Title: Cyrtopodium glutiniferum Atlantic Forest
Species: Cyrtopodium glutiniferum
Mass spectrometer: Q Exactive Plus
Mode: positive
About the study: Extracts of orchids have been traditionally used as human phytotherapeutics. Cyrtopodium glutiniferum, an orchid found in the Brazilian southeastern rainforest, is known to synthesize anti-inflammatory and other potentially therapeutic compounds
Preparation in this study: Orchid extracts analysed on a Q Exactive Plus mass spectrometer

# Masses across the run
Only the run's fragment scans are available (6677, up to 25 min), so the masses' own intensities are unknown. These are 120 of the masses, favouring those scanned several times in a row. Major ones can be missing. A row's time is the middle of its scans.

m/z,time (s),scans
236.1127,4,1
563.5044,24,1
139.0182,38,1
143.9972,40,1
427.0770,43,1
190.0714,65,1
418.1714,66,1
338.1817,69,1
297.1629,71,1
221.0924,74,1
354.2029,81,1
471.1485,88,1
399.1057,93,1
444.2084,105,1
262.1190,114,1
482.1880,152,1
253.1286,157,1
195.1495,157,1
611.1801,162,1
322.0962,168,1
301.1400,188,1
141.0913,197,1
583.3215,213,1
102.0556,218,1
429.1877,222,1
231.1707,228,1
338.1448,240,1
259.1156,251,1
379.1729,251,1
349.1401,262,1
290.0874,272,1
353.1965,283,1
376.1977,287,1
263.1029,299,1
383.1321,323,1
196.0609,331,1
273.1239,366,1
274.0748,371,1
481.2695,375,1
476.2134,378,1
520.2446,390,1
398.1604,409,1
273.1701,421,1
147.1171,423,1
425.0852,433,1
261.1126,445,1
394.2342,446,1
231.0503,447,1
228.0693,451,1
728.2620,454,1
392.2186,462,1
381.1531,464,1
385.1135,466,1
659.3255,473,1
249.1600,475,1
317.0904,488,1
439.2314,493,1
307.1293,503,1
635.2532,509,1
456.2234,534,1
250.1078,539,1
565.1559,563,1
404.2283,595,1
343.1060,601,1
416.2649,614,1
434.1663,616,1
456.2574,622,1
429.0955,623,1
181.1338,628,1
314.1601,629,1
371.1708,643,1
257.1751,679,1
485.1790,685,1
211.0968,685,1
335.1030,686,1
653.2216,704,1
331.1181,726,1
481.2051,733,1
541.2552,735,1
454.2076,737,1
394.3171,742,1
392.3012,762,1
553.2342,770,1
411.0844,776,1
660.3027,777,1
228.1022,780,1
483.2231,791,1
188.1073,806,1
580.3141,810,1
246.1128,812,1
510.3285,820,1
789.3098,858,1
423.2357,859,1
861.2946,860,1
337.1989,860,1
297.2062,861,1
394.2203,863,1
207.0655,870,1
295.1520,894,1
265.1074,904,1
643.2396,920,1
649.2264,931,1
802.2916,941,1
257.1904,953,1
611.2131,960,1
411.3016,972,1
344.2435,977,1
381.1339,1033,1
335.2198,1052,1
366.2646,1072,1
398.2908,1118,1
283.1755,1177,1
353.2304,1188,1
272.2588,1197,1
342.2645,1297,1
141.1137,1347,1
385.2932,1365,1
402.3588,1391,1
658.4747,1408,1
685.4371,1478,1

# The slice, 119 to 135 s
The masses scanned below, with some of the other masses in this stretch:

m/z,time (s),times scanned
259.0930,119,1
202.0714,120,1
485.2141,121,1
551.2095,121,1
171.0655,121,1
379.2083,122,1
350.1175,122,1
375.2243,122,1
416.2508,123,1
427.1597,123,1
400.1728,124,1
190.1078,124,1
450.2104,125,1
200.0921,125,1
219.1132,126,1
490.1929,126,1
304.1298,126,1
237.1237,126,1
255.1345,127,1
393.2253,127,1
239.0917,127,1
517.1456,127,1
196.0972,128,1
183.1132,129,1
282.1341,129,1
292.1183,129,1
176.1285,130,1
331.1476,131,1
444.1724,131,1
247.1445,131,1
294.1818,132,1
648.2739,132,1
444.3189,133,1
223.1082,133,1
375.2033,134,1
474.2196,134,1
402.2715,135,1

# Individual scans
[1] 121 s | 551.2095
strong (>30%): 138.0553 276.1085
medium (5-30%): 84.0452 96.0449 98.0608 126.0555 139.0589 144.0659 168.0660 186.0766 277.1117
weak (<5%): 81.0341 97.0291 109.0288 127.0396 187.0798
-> Ion formula C22H35N2O14+; adduct and structure open.
Peak assignments:
m/z 84.0452 C4H6NO+
m/z 96.0449 C5H6NO+
m/z 98.0608 C5H8NO+
m/z 126.0555 C6H8NO2+
m/z 138.0553 C7H8NO2+
m/z 144.0659 C6H10NO3+
m/z 168.0660 C8H10NO3+
m/z 186.0766 C8H12NO4+
m/z 276.1085 C11H18NO7+

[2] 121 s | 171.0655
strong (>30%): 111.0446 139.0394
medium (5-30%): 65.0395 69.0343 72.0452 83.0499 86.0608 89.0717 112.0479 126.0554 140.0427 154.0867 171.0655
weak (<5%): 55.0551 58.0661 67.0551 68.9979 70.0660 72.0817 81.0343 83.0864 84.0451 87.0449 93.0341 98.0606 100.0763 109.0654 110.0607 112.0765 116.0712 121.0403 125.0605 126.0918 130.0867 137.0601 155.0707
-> C8H11O4+; most likely C8H10O4 as [M+H]+. No structure assigned.
Peak assignments:
m/z 65.0395 C5H5+
m/z 68.9979 C3HO2+
m/z 69.0343 C4H5O+
m/z 83.0499 C5H7O+ (C3H4O3 lost)
m/z 111.0446 C6H7O2+ (C2H4O2 lost)
m/z 139.0394 C7H7O3+ (CH4O lost)
m/z 171.0655 C8H11O4+ precursor

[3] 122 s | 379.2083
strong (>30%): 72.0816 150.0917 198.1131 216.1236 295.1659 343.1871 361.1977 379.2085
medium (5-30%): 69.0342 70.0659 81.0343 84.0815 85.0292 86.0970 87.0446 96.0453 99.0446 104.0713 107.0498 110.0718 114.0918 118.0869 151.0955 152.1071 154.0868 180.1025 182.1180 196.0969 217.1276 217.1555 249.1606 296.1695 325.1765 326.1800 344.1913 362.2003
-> C16H31N2O8+; most likely C16H30N2O8 as [M+H]+. No structure assigned. Class: Carboxylic acids and derivatives.
Candidates for C16H30N2O8 [M+H]+, with the chance of each:
CC(C)C(NC(=O)C(NCC(=O)C(O)C(O)C(O)CO)C(C)C)C(=O)O (in silico), p=12%
CC(C)C(NC(=O)C(NCC1(O)OC(CO)C(O)C1O)C(C)C)C(=O)O (in silico), p=4%
none of these, p=84%
Peak assignments:
m/z 69.0342 C4H5O+
m/z 70.0659 C4H8N+
m/z 72.0816 C4H10N+
m/z 81.0343 C5H5O+
m/z 84.0815 C5H10N+
m/z 85.0292 C4H5O2+
m/z 86.0970 C5H12N+
m/z 87.0446 C4H7O2+
m/z 96.0453 C5H6NO+
m/z 99.0446 C5H7O2+
m/z 104.0713 C4H10NO2+
m/z 107.0498 C7H7O+
m/z 114.0918 C6H12NO+
m/z 118.0869 C5H12NO2+
m/z 150.0917 C9H12NO+
m/z 152.1071 C9H14NO+
m/z 154.0868 C8H12NO2+
m/z 180.1025 C10H14NO2+
m/z 182.1180 C10H16NO2+
m/z 196.0969 C10H14NO3+
m/z 198.1131 C10H16NO3+
m/z 216.1236 C10H18NO4+
m/z 217.1555 C10H21N2O3+
m/z 249.1606 C14H21N2O2+
m/z 295.1659 C15H23N2O4+
m/z 379.2085 C16H31N2O8+ precursor

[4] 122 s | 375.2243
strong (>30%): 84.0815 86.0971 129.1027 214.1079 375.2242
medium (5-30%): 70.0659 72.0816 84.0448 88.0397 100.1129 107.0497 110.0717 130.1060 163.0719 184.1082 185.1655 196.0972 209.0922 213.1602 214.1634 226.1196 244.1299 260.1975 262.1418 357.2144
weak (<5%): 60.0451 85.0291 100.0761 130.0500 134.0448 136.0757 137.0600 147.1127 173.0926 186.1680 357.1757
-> Ion formula probably C16H31N4O6+. Another ion of the same compound would help confirm this.
Peak assignments:
m/z 60.0451 C2H6NO+
m/z 70.0659 C4H8N+
m/z 72.0816 C4H10N+
m/z 84.0448 C4H6NO+
m/z 84.0815 C5H10N+
m/z 86.0971 C5H12N+
m/z 88.0397 C3H6NO2+
m/z 100.1129 C6H14N+
m/z 107.0497 C7H7O+
m/z 110.0717 C5H8N3+
m/z 129.1027 C6H13N2O+
m/z 134.0448 C4H8NO4+
m/z 136.0757 C8H10NO+
m/z 147.1127 C6H15N2O2+
m/z 163.0719 C5H11N2O4+
m/z 173.0926 C7H13N2O3+
m/z 184.1082 C8H14N3O2+
m/z 185.1655 C10H21N2O+
m/z 196.0972 C10H14NO3+
m/z 213.1602 C11H21N2O2+
m/z 214.1079 C10H16NO4+
m/z 226.1196 C10H16N3O3+
m/z 244.1299 C10H18N3O4+
m/z 260.1975 C12H26N3O3+
m/z 262.1418 C10H20N3O5+
m/z 357.2144 C16H29N4O5+ (H2O lost)
m/z 375.2242 C16H31N4O6+ precursor

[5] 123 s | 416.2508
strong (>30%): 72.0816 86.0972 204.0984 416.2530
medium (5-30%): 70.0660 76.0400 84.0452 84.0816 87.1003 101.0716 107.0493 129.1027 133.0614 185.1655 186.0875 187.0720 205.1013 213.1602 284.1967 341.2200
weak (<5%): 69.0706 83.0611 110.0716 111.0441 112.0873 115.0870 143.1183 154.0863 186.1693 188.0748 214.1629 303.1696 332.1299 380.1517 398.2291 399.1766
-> C18H34N5O6+; most likely C18H33N5O6 as [M+H]+. No structure assigned. Class: Polypeptides.
Peak assignments:
m/z 69.0706 C5H9+
m/z 70.0660 C4H8N+
m/z 72.0816 C4H10N+
m/z 76.0400 C2H6NO2+
m/z 83.0611 C4H7N2+
m/z 84.0452 C4H6NO+
m/z 84.0816 C5H10N+
m/z 86.0972 C5H12N+
m/z 101.0716 C4H9N2O+
m/z 107.0493 C7H7O+
m/z 129.1027 C6H13N2O+
m/z 133.0614 C4H9N2O3+
m/z 185.1655 C10H21N2O+
m/z 186.0875 C7H12N3O3+
m/z 187.0720 C7H11N2O4+
m/z 204.0984 C7H14N3O4+
m/z 213.1602 C11H21N2O2+
m/z 341.2200 C16H29N4O4+ (C2H5NO2 lost)
m/z 416.2530 C18H34N5O6+ precursor

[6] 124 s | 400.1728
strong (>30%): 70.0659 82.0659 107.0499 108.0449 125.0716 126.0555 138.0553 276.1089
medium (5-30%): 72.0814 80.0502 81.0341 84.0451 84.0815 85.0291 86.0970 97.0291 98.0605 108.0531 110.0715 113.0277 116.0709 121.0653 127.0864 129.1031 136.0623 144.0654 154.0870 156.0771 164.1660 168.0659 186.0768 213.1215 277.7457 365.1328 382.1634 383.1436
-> Tentative formulas, best first: C17H26N3O8+, score 0.51. The first would be C17H25N3O8 as [M+H]+. Assuming C17H26N3O8+: assigned product ions: 382.1634 C17H24N3O7+, 276.1089 C11H18NO7+, 186.0768 C8H12NO4+, 168.0659 C8H10NO3+, 156.0771 C6H10N3O2+, 154.0870 C8H12NO2+, 144.0654 C6H10NO3+, 138.0553 C7H8NO2+, 129.1031 C6H13N2O+, 127.0864 C6H11N2O+, 126.0555 C6H8NO2+, 125.0716 C6H9N2O+, 121.0653 C8H9O+, 116.0709 C5H10NO2+, 110.0715 C5H8N3+, 108.0449 C6H6NO+, 107.0499 C7H7O+, 98.0605 C5H8NO+, 97.0291 C5H5O2+, 86.0970 C5H12N+, 85.0291 C4H5O2+, 84.0815 C5H10N+, 84.0451 C4H6NO+, 82.0659 C5H8N+, 81.0341 C5H5O+, 80.0502 C5H6N+, 72.0814 C4H10N+, 70.0659 C4H8N+. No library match.

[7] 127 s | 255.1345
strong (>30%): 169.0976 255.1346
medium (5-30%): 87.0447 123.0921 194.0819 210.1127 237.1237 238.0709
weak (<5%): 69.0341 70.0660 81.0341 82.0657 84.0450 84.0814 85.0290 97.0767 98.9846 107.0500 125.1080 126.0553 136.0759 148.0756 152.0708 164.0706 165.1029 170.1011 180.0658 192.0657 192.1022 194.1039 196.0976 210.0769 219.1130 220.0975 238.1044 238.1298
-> C12H19N2O4+; most likely C12H18N2O4 as [M+H]+. No structure assigned.
Peak assignments:
m/z 69.0341 C4H5O+
m/z 70.0660 C4H8N+
m/z 81.0341 C5H5O+
m/z 82.0657 C5H8N+
m/z 84.0450 C4H6NO+
m/z 84.0814 C5H10N+
m/z 85.0290 C4H5O2+
m/z 87.0447 C4H7O2+
m/z 97.0767 C5H9N2+
m/z 107.0500 C7H7O+
m/z 123.0921 C7H11N2+
m/z 125.1080 C7H13N2+
m/z 126.0553 C6H8NO2+
m/z 136.0759 C8H10NO+
m/z 148.0756 C9H10NO+
m/z 152.0708 C8H10NO2+
m/z 164.0706 C9H10NO2+ (C3H9NO2 lost)
m/z 165.1029 C9H13N2O+ (C3H6O3 lost)
m/z 169.0976 C8H13N2O2+ (C4H6O2 lost)
m/z 180.0658 C9H10NO3+ (C3H9NO lost)
m/z 192.0657 C10H10NO3+
m/z 192.1022 C11H14NO2+ (CH5NO2 lost)
m/z 194.0819 C10H12NO3+ (C2H7NO lost)
m/z 196.0976 C10H14NO3+ (C2H5NO lost)
m/z 210.0769 C10H12NO4+ (C2H7N lost)
m/z 210.1127 C11H16NO3+ (CH3NO lost)
m/z 220.0975 C12H14NO3+ (H2O + NH3 lost)
m/z 255.1346 C12H19N2O4+ precursor

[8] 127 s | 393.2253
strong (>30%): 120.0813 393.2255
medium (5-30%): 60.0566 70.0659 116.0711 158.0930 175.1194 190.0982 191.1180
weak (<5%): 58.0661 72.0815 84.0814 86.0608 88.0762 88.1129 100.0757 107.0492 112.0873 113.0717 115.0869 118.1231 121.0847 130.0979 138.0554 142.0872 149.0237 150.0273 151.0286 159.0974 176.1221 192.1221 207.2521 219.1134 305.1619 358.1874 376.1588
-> [M+H]+ of C18H28N6O4; a weak lead is Ala-Phe-Arg, CC(N)C(=O)NC(Cc1ccccc1)C(=O)NC(CCCN=C(N)N)C(=O)O or something close to it. Class: Polypeptides.
Candidates for C18H28N6O4 [M+H]+, with the chance of each:
Ala-Phe-Arg, CC(N)C(=O)NC(Cc1ccccc1)C(=O)NC(CCCN=C(N)N)C(=O)O, p=35%
Phe-Ala-Arg, CC(NC(=O)C(N)Cc1ccccc1)C(=O)NC(CCCNC(=N)N)C(=O)O, p=13%
none of these, p=52%
Peak assignments:
m/z 70.0659 C4H8N+
m/z 72.0815 C4H10N+
m/z 107.0492 C7H7O+
m/z 112.0873 C5H10N3+
m/z 115.0869 C5H11N2O+
m/z 116.0711 C5H10NO2+
m/z 120.0813 C8H10N+
m/z 130.0979 C5H12N3O+
m/z 158.0930 C6H12N3O2+
m/z 175.1194 C6H15N4O2+
m/z 190.0982 C10H12N3O+
m/z 191.1180 C11H15N2O+
m/z 305.1619 C15H21N4O3+ (C3H8N2O lost)
m/z 393.2255 C18H29N6O4+ precursor

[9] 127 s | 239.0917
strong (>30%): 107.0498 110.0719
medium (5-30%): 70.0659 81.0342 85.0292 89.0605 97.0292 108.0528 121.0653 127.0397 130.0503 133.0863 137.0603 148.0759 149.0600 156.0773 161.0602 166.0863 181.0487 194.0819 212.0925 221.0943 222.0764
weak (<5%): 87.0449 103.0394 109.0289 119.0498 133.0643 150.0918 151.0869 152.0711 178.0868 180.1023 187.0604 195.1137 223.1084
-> Ion formula probably C12H15O5+.
Peak assignments:
m/z 81.0342 C5H5O+
m/z 85.0292 C4H5O2+
m/z 87.0449 C4H7O2+
m/z 89.0605 C4H9O2+
m/z 97.0292 C5H5O2+
m/z 107.0498 C7H7O+
m/z 109.0289 C6H5O2+
m/z 119.0498 C8H7O+
m/z 121.0653 C8H9O+
m/z 127.0397 C6H7O3+
m/z 137.0603 C8H9O2+
m/z 149.0600 C9H9O2+ (C3H6O3 lost)
m/z 161.0602 C10H9O2+ (C2H6O3 lost)

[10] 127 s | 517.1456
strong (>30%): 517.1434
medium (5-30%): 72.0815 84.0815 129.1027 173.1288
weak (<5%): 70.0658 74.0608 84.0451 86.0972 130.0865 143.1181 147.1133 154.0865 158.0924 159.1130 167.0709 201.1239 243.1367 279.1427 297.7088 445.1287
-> By mass alone: 147.1133 C6H15N2O2+, 130.0865 C6H12NO2+, 129.1027 C6H13N2O+, 86.0972 C5H12N+, 84.0815 C5H10N+, 84.0451 C4H6NO+, 74.0608 C3H8NO+, 72.0815 C4H10N+, 70.0658 C4H8N+. No formula scored well. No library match.

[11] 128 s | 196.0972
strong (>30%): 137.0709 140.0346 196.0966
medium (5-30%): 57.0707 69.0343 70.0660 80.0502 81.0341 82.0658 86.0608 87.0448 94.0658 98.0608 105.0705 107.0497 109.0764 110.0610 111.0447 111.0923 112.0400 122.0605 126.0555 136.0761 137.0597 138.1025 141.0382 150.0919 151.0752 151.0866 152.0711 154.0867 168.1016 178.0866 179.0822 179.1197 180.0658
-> C10H14NO3+; most likely C10H13NO3 as [M+H]+. No structure assigned.
Peak assignments:
m/z 57.0707 C4H9+
m/z 69.0343 C4H5O+
m/z 70.0660 C4H8N+
m/z 80.0502 C5H6N+
m/z 81.0341 C5H5O+
m/z 82.0658 C5H8N+
m/z 86.0608 C4H8NO+
m/z 87.0448 C4H7O2+
m/z 94.0658 C6H8N+
m/z 98.0608 C5H8NO+ (C5H6O2 lost)
m/z 105.0705 C8H9+ (C2H5NO3 lost)
m/z 107.0497 C7H7O+ (C3H7NO2 lost)
m/z 110.0610 C6H8NO+ (C4H6O2 lost)
m/z 111.0447 C6H7O2+ (C4H7NO lost)
m/z 112.0400 C5H6NO2+ (C5H8O lost)
m/z 122.0605 C7H8NO+ (C3H6O2 lost)
m/z 126.0555 C6H8NO2+ (C4H6O lost)
m/z 136.0761 C8H10NO+ (C2H4O2 lost)
m/z 137.0597 C8H9O2+ (C2H5NO lost)
m/z 140.0346 C6H6NO3+ (C4H8 lost)
m/z 150.0919 C9H12NO+ (CH2O2 lost)
m/z 151.0752 C9H11O2+ (CH3NO lost)
m/z 152.0711 C8H10NO2+ (C2H4O lost)
m/z 154.0867 C8H12NO2+ (C2H2O lost)
m/z 178.0866 C10H12NO2+ (H2O lost)
m/z 180.0658 C9H10NO3+ (CH4 lost)
m/z 196.0966 C10H14NO3+ precursor

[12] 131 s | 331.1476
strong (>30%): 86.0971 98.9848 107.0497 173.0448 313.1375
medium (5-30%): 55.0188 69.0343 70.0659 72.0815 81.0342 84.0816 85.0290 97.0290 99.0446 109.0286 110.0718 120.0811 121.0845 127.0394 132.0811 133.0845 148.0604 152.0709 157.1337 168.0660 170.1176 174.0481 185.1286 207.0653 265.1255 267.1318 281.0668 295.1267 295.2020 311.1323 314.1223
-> Precursor loses NH3 to 314.1223, H2O to 313.1375, 2 H2O to 295.1267, CH2O2 + H2O to 267.1318. By mass alone: 132.0811 C9H10N+, 127.0394 C6H7O3+, 120.0811 C8H10N+, 110.0718 C5H8N3+, 109.0286 C6H5O2+, 107.0497 C7H7O+, 99.0446 C5H7O2+, 97.0290 C5H5O2+, 86.0971 C5H12N+, 85.0290 C4H5O2+, 84.0816 C5H10N+, 81.0342 C5H5O+, 72.0815 C4H10N+, 70.0659 C4H8N+, 69.0343 C4H5O+. No formula scored well. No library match.

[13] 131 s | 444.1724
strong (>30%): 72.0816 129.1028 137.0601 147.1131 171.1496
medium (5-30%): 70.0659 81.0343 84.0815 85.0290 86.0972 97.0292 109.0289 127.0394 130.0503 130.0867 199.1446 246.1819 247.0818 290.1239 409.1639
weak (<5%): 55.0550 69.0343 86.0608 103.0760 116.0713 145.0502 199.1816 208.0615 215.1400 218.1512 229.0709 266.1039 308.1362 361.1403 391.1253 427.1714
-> By mass alone: 147.1131 C6H15N2O2+, 130.0867 C6H12NO2+, 130.0503 C5H8NO3+, 129.1028 C6H13N2O+, 127.0394 C6H7O3+, 109.0289 C6H5O2+, 97.0292 C5H5O2+, 86.0972 C5H12N+, 85.0290 C4H5O2+, 84.0815 C5H10N+, 81.0343 C5H5O+, 72.0816 C4H10N+, 70.0659 C4H8N+. No formula scored well. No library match.

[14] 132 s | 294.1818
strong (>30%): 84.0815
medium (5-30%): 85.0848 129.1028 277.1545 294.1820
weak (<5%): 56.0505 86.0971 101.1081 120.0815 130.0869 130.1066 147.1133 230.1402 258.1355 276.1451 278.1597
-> [M+H]+ of C15H23N3O3; a weak lead is Lysylphenylalanine, NCCCCC(N)C(=O)NC(Cc1ccccc1)C(=O)O or something close to it. Class: Carboxylic acids and derivatives.
Peak assignments:
m/z 84.0815 C5H10N+
m/z 101.1081 C5H13N2+
m/z 129.1028 C6H13N2O+
m/z 147.1133 C6H15N2O2+
m/z 294.1820 C15H24N3O3+ precursor

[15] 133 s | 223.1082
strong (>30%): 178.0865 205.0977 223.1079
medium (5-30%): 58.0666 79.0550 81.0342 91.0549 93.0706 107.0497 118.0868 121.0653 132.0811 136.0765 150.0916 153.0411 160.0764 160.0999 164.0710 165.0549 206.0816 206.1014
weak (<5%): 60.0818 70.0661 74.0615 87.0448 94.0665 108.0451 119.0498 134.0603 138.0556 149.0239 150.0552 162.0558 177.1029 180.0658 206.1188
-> C11H15N2O3+; most likely C11H14N2O3 as [M+H]+. No structure assigned.
Peak assignments:
m/z 60.0818 C3H10N+
m/z 79.0550 C6H7+
m/z 81.0342 C5H5O+
m/z 87.0448 C4H7O2+
m/z 91.0549 C7H7+
m/z 93.0706 C7H9+
m/z 107.0497 C7H7O+
m/z 108.0451 C6H6NO+
m/z 118.0868 C5H12NO2+
m/z 119.0498 C8H7O+
m/z 121.0653 C8H9O+
m/z 132.0811 C9H10N+ (C2H5NO3 lost)
m/z 136.0765 C8H10NO+ (C3H5NO2 lost)
m/z 149.0239 C8H5O3+ (C3H10N2 lost)
m/z 150.0552 C8H8NO2+ (C3H7NO lost)
m/z 150.0916 C9H12NO+ (C2H3NO2 lost)
m/z 160.0764 C10H10NO+ (CH5NO2 lost)
m/z 160.0999 C10H12N2+•
m/z 164.0710 C9H10NO2+ (C2H5NO lost)
m/z 165.0549 C9H9O3+ (C2H6N2 lost)
m/z 178.0865 C10H12NO2+ (CH3NO lost)
m/z 205.0977 C11H13N2O2+ (H2O lost)
m/z 206.0816 C11H12NO3+ (NH3 lost)
m/z 223.1079 C11H15N2O3+ precursor

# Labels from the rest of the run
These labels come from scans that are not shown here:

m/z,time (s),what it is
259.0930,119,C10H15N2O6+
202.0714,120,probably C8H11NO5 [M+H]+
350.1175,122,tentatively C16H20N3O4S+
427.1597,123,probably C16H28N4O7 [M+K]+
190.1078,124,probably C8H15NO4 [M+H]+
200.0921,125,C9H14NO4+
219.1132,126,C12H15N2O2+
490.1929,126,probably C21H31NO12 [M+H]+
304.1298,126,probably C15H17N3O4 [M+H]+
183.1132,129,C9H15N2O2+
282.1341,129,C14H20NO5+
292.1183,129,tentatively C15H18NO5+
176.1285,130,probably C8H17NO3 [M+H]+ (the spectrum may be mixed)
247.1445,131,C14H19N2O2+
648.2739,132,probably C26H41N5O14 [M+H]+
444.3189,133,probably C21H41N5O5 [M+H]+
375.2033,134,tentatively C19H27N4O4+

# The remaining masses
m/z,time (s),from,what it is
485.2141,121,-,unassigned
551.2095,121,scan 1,C22H35N2O14+
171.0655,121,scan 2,probably C8H10O4 [M+H]+
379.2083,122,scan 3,probably C16H30N2O8 [M+H]+
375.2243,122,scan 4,tentatively C16H31N4O6+
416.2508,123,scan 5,probably C18H33N5O6 [M+H]+
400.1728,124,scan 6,unassigned
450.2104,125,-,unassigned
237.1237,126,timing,probably [M+H-H2O]+ of the molecule that gives 255.1345 (C12H18N2O4)
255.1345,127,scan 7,probably C12H18N2O4 [M+H]+
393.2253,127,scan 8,"tentatively Ala-Phe-Arg or an isomer, C18H28N6O4 [M+H]+"
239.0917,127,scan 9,tentatively C12H15O5+
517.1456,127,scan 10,unassigned
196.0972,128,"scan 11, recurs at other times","probably C10H13NO3 [M+H]+ (perhaps background, or a peak's tail)"
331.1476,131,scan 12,unassigned
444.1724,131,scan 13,unassigned
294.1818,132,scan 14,"tentatively Lysylphenylalanine or an isomer, C15H23N3O3 [M+H]+"
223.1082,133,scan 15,probably C11H14N2O3 [M+H]+
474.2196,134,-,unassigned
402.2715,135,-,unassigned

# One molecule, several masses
- At 127 s, 2 masses probably come from one molecule, C12H18N2O4: 255.1345 [M+H]+ and 237.1237 [M+H-H2O]+.